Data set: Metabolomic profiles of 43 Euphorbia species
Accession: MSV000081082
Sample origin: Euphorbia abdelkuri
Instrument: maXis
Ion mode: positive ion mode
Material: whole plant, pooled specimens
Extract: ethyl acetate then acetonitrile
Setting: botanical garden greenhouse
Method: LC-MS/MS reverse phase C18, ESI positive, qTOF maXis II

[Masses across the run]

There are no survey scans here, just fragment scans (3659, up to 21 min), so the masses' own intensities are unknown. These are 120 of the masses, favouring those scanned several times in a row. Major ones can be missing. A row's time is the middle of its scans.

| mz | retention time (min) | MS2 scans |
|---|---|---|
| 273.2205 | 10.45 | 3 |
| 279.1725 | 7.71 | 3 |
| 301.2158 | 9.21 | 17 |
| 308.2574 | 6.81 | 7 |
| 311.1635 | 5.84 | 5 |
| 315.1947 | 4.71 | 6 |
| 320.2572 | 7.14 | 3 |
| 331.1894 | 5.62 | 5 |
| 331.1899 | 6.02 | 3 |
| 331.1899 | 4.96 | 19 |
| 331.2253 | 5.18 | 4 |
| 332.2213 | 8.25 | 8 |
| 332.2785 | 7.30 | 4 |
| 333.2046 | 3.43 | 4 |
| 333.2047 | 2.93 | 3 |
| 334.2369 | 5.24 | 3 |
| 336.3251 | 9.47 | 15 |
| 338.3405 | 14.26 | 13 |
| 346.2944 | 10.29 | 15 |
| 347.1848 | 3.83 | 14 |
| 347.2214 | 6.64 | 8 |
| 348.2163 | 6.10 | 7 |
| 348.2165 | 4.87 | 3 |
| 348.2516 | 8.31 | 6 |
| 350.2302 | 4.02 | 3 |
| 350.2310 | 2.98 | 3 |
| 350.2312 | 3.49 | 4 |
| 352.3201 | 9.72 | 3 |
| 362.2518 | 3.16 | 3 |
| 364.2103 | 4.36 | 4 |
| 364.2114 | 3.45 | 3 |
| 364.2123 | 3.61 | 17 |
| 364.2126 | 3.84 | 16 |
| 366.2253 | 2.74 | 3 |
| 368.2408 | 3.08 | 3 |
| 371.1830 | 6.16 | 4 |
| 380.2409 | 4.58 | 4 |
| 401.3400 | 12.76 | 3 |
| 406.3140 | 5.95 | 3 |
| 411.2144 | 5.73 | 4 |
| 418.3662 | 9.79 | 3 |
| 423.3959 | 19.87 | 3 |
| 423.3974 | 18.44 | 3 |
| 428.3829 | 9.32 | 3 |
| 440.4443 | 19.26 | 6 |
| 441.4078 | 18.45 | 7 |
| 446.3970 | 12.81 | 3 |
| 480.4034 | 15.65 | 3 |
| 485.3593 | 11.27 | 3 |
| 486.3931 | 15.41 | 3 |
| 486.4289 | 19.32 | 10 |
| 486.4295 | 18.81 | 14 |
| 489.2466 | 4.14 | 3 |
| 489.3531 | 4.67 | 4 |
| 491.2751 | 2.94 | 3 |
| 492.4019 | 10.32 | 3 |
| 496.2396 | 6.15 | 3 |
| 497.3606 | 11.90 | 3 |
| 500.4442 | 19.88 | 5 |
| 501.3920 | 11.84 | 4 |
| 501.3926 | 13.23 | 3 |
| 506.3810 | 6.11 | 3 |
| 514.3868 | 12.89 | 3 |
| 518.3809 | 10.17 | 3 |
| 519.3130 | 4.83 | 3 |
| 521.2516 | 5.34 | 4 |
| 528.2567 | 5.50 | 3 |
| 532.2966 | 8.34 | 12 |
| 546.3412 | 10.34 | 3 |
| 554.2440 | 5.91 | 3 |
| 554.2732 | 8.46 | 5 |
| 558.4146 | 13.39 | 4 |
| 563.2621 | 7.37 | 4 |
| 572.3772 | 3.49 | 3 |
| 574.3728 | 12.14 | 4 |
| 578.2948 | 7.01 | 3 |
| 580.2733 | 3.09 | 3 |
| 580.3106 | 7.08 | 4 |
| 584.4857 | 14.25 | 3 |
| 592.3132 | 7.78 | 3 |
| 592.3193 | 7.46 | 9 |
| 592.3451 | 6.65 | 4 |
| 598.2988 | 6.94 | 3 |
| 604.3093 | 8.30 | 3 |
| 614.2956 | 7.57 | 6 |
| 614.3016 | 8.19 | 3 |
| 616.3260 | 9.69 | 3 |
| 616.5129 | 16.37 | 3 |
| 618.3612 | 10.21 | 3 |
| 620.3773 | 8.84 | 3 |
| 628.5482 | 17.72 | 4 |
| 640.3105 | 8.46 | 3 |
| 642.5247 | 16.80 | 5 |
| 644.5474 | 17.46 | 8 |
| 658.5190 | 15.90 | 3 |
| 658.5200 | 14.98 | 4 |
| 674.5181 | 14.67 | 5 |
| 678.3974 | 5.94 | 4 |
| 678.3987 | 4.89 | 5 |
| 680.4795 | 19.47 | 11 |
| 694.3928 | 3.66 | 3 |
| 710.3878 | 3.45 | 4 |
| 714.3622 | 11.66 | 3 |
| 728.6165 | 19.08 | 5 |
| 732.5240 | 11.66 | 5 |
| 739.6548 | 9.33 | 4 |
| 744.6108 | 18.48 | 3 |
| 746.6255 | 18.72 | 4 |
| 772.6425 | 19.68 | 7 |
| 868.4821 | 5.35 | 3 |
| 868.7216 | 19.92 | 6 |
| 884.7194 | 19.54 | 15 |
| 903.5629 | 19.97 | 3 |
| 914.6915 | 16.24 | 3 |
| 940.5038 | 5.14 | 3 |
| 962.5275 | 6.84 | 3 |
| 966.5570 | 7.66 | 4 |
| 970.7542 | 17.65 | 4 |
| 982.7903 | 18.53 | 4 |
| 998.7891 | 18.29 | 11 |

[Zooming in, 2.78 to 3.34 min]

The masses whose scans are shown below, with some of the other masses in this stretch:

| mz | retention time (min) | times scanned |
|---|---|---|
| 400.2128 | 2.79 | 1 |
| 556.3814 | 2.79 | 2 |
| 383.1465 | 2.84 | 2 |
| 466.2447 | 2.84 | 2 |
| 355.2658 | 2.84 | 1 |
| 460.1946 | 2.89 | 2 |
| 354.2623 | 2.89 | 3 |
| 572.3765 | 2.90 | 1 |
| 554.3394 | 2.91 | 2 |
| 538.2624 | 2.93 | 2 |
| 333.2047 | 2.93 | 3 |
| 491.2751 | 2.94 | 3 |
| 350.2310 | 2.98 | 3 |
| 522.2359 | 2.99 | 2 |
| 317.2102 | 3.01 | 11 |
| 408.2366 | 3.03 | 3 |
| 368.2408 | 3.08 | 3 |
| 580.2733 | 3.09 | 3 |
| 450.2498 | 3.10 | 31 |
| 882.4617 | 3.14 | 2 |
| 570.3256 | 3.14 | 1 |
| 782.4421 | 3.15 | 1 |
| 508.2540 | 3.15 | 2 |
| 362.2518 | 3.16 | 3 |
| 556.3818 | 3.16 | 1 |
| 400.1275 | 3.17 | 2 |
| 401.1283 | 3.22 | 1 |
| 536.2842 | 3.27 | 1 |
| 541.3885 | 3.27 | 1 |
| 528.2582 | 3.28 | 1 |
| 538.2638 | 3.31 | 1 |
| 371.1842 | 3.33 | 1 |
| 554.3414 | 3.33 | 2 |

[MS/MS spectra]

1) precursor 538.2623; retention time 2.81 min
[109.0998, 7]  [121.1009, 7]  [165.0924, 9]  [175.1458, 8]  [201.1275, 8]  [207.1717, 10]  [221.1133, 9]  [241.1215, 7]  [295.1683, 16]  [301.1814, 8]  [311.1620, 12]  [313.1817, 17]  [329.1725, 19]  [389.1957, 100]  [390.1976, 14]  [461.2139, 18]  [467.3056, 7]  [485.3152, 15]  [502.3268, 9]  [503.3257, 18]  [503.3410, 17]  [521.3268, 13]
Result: Tentative composition C27H40NO10+.

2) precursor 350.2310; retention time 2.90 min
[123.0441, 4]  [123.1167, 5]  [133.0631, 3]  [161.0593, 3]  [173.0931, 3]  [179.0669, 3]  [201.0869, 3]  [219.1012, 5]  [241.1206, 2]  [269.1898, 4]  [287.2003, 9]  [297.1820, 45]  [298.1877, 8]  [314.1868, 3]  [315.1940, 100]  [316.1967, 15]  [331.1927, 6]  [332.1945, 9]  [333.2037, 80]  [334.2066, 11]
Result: Likely formula C20H28O4 ([M+NH4]+, ion C20H32NO4+).

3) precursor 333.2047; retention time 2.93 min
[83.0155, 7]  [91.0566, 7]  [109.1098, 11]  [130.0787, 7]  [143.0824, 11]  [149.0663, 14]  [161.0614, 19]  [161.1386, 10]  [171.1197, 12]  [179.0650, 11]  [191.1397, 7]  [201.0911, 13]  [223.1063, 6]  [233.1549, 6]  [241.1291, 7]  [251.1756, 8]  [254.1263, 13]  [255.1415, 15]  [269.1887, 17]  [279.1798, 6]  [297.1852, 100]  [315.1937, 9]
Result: Comes out with scan 2, and together they fit one molecule, C20H28O4, as [M+NH4]+ there and [M+H]+ here. That would make the ion C20H29O4+.

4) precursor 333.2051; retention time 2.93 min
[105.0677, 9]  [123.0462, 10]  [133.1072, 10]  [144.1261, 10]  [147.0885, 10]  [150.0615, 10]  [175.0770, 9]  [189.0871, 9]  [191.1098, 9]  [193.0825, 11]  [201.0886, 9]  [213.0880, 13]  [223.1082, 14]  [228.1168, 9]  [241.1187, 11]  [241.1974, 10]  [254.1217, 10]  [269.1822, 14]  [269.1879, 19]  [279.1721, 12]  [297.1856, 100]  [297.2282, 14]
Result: Appears at about the same time as scan 2, and the two masses fit one molecule, C20H28O4, as [M+NH4]+ there and [M+H]+ here. The ion is then C20H29O4+.

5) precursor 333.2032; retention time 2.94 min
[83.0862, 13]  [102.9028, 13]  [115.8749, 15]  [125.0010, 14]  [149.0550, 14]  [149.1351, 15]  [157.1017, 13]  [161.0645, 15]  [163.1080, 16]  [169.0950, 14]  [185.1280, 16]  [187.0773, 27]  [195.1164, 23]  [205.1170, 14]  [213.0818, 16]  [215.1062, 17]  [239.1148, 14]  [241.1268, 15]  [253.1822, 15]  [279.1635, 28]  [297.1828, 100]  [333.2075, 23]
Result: Appears at about the same time as scan 2, and together they fit one molecule, C20H28O4, as [M+NH4]+ there and [M+H]+ here. That would make the ion C20H29O4+.

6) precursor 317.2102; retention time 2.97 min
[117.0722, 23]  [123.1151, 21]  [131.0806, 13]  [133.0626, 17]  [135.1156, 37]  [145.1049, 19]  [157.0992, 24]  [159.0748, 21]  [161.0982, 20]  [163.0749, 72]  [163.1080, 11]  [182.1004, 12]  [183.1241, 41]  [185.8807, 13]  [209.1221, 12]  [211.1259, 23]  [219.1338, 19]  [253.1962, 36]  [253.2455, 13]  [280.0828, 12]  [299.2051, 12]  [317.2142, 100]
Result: Small ions: 135.1156 C10H15+. No formula scored well. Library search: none.

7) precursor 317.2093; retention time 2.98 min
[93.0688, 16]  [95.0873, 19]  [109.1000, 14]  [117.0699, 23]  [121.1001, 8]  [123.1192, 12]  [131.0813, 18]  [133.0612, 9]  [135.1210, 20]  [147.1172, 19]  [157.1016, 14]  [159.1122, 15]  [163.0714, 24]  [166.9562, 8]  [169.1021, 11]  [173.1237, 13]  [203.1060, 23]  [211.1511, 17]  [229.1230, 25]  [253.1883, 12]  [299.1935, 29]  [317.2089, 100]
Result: Composition C20H29O3+; not identified further.

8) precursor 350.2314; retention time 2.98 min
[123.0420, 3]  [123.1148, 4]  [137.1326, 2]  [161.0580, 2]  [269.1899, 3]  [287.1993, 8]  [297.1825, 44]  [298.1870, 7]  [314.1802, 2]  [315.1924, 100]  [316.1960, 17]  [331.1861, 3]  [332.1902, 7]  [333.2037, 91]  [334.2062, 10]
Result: Likely formula C20H28O4 ([M+NH4]+, ion C20H32NO4+).

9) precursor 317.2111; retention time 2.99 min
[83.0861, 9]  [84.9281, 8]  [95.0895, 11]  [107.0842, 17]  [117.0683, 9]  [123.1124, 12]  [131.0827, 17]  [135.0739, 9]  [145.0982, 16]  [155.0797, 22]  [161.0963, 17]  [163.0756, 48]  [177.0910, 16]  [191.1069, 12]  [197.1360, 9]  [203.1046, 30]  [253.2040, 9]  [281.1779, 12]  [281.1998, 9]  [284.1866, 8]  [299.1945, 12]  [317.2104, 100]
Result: Tentative composition C20H29O3+.

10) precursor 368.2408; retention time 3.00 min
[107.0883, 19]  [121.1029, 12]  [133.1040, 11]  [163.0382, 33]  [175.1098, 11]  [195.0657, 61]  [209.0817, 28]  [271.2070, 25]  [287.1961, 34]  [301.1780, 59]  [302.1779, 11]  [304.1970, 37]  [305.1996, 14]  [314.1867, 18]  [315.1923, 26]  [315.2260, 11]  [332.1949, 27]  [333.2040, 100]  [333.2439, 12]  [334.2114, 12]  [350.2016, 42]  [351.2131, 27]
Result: Composition C20H34NO5+; not identified further.

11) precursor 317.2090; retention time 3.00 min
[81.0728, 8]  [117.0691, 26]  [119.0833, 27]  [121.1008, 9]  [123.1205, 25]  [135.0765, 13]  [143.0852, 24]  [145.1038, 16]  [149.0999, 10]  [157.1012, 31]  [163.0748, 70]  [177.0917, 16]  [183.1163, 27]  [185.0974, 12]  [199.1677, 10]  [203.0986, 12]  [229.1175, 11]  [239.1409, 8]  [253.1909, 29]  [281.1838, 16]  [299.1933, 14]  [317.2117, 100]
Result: Small ions: 143.0852 C11H11+, 117.0691 C9H9+. No formula scored well. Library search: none.

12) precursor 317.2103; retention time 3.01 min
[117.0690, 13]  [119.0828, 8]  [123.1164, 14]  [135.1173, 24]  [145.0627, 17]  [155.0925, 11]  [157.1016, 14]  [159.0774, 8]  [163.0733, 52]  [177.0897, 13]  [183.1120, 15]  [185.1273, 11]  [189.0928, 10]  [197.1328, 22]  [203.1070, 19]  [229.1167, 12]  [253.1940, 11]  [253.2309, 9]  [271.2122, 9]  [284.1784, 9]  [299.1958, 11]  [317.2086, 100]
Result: Neutral losses: CH2O2 + H2O to 253.1940. Likely formula C20H28O3 ([M+H]+, ion C20H29O3+).

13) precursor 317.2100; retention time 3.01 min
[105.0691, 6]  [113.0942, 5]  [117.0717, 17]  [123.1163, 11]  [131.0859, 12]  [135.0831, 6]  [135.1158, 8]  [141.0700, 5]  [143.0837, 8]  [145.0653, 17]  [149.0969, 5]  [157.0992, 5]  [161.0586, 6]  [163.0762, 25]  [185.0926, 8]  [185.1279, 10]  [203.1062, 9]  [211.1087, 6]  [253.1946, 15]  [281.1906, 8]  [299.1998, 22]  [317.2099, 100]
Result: Neutral losses: H2O to 299.1998, CH2O2 + H2O to 253.1946. Likely formula C20H28O3 ([M+H]+, ion C20H29O3+).

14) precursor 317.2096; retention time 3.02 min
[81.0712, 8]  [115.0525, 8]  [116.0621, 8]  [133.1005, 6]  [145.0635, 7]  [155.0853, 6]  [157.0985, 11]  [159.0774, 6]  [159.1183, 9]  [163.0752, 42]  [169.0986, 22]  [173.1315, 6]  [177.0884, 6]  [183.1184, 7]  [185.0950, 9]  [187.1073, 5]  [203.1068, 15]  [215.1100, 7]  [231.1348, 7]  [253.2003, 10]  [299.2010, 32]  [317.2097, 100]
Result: Likely formula C20H28O3 ([M+H]+, ion C20H29O3+).

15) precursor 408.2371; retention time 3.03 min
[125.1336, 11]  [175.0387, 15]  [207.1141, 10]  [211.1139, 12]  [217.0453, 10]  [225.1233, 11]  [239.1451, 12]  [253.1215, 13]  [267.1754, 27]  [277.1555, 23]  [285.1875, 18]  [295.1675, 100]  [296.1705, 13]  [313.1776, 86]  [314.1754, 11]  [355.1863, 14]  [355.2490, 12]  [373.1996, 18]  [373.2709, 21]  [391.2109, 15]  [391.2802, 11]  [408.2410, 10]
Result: Neutral losses: NH3 to 391.2109, H2O + NH3 to 373.1996. Likely formula C22H30O6 ([M+NH4]+, ion C22H34NO6+).

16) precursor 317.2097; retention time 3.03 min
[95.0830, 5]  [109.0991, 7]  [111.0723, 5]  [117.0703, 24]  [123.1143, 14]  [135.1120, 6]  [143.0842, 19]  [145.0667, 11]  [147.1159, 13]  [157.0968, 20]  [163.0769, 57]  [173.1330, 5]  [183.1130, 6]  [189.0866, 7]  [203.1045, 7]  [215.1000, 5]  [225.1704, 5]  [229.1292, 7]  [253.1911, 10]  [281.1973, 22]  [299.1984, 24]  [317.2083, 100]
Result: Neutral losses: H2O to 299.1984. Tentative composition C20H29O3+.

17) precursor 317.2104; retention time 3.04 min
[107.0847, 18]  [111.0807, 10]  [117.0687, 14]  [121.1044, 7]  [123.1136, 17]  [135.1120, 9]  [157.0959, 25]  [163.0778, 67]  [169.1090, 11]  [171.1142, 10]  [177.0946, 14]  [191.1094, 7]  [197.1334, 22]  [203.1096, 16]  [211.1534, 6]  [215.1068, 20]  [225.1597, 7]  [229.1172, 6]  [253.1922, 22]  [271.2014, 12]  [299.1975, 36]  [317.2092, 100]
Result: Tentative composition C20H29O3+.

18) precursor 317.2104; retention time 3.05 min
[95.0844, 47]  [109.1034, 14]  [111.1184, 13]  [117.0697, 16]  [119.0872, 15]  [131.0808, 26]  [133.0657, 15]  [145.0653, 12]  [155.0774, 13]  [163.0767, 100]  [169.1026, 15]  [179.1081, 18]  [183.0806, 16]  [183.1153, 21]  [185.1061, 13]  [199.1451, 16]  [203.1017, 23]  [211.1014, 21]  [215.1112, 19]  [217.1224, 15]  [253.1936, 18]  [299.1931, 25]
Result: Neutral losses: CH2O2 + H2O to 253.1936. Small ions: 117.0697 C9H9+, 95.0844 C7H11+. No formula scored well. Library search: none.

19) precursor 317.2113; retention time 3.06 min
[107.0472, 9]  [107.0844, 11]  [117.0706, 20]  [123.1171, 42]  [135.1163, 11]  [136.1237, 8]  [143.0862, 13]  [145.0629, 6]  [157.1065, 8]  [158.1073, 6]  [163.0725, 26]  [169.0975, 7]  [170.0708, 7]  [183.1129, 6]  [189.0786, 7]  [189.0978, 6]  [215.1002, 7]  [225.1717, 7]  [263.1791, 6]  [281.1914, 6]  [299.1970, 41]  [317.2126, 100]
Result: Neutral losses: 3 H2O to 263.1791. Small ions: 135.1163 C10H15+, 107.0844 C8H11+. No formula scored well. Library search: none.

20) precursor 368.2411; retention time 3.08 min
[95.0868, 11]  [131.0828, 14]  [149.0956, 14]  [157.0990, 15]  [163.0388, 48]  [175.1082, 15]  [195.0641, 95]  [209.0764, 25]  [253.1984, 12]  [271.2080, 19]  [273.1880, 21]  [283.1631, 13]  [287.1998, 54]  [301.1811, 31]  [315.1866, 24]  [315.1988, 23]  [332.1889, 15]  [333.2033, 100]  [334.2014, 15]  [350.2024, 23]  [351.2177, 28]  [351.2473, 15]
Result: Neutral losses: H2O + NH3 to 333.2033. Composition C20H34NO5+; not identified further.

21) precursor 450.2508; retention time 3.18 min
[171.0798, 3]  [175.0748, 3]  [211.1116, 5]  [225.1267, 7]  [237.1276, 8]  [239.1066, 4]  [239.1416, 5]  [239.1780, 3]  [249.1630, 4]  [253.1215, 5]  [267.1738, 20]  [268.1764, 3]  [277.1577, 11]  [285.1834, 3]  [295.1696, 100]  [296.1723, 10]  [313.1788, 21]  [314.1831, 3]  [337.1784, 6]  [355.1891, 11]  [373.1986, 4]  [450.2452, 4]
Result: No formula scored well. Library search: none.

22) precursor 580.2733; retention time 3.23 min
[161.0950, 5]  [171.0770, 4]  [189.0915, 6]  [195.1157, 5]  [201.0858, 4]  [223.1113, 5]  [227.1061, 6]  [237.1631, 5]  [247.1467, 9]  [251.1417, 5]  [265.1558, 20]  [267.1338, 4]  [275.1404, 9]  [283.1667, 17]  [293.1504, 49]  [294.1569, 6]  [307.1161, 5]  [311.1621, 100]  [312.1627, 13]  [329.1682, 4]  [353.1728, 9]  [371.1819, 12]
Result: Likely formula C29H38O11 ([M+NH4]+, ion C29H42NO11+).

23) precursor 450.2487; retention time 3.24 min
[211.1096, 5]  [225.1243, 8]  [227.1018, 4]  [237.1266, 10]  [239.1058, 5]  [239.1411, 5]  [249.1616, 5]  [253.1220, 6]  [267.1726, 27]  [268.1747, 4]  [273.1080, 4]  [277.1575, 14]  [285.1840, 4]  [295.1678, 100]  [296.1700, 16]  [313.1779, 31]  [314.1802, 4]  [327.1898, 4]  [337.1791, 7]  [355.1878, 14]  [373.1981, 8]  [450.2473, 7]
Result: No formula scored well. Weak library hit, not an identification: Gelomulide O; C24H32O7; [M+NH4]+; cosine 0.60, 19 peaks.

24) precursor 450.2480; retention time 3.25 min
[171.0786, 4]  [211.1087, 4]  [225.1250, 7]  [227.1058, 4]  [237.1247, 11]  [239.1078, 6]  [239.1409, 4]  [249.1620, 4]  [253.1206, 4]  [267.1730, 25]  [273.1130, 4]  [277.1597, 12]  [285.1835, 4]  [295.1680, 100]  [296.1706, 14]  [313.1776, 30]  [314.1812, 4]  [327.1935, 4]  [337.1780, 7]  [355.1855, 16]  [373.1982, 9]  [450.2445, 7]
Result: No formula scored well. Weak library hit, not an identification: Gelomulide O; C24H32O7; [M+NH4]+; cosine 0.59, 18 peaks.

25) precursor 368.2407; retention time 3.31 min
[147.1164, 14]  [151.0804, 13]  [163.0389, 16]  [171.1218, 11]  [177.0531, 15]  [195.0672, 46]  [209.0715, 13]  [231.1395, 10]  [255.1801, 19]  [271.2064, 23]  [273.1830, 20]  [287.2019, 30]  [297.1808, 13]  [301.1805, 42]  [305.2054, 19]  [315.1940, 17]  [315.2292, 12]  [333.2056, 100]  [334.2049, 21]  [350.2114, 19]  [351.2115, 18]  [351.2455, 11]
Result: Composition C20H34NO5+; not identified further.

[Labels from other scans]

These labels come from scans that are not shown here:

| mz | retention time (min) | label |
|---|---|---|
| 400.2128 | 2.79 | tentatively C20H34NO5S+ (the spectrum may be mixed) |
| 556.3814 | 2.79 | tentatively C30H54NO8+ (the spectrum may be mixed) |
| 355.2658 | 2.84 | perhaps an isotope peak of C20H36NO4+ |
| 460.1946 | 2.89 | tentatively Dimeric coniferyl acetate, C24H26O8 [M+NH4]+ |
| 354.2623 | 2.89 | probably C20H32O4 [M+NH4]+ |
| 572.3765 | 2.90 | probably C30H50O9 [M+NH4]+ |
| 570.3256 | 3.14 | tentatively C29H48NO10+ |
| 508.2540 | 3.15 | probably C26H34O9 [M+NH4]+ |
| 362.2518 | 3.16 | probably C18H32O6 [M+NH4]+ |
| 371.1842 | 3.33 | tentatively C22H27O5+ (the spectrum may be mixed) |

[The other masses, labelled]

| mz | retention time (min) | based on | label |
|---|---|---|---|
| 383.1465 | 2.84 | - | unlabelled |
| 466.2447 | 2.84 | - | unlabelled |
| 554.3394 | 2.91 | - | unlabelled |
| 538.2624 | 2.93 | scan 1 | tentatively C27H40NO10+ |
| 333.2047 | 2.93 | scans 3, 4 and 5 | probably C20H28O4 [M+H]+ |
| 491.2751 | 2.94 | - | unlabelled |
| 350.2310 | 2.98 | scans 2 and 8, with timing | probably [M+NH4]+ of the molecule that gives 333.2047 (C20H28O4) |
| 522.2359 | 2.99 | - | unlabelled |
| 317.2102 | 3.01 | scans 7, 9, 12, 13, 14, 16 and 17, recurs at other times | probably C20H28O3 [M+H]+ (perhaps background, or a peak's tail) |
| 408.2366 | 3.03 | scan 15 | probably C22H30O6 [M+NH4]+ |
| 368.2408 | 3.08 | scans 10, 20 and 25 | C20H34NO5+ |
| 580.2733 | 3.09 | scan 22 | probably C29H38O11 [M+NH4]+ |
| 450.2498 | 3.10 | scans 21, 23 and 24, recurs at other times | unlabelled (perhaps background, or a peak's tail) |
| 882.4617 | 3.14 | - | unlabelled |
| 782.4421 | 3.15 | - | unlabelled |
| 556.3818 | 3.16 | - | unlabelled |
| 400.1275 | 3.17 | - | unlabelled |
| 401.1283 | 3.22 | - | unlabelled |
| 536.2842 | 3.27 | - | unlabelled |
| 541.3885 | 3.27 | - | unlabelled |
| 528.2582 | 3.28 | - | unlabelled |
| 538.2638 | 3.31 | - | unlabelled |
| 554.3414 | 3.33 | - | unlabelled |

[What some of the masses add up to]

- At 2.93 min, 2 masses probably come from one molecule, C20H28O4: 333.2047 [M+H]+ and 350.2310 [M+NH4]+.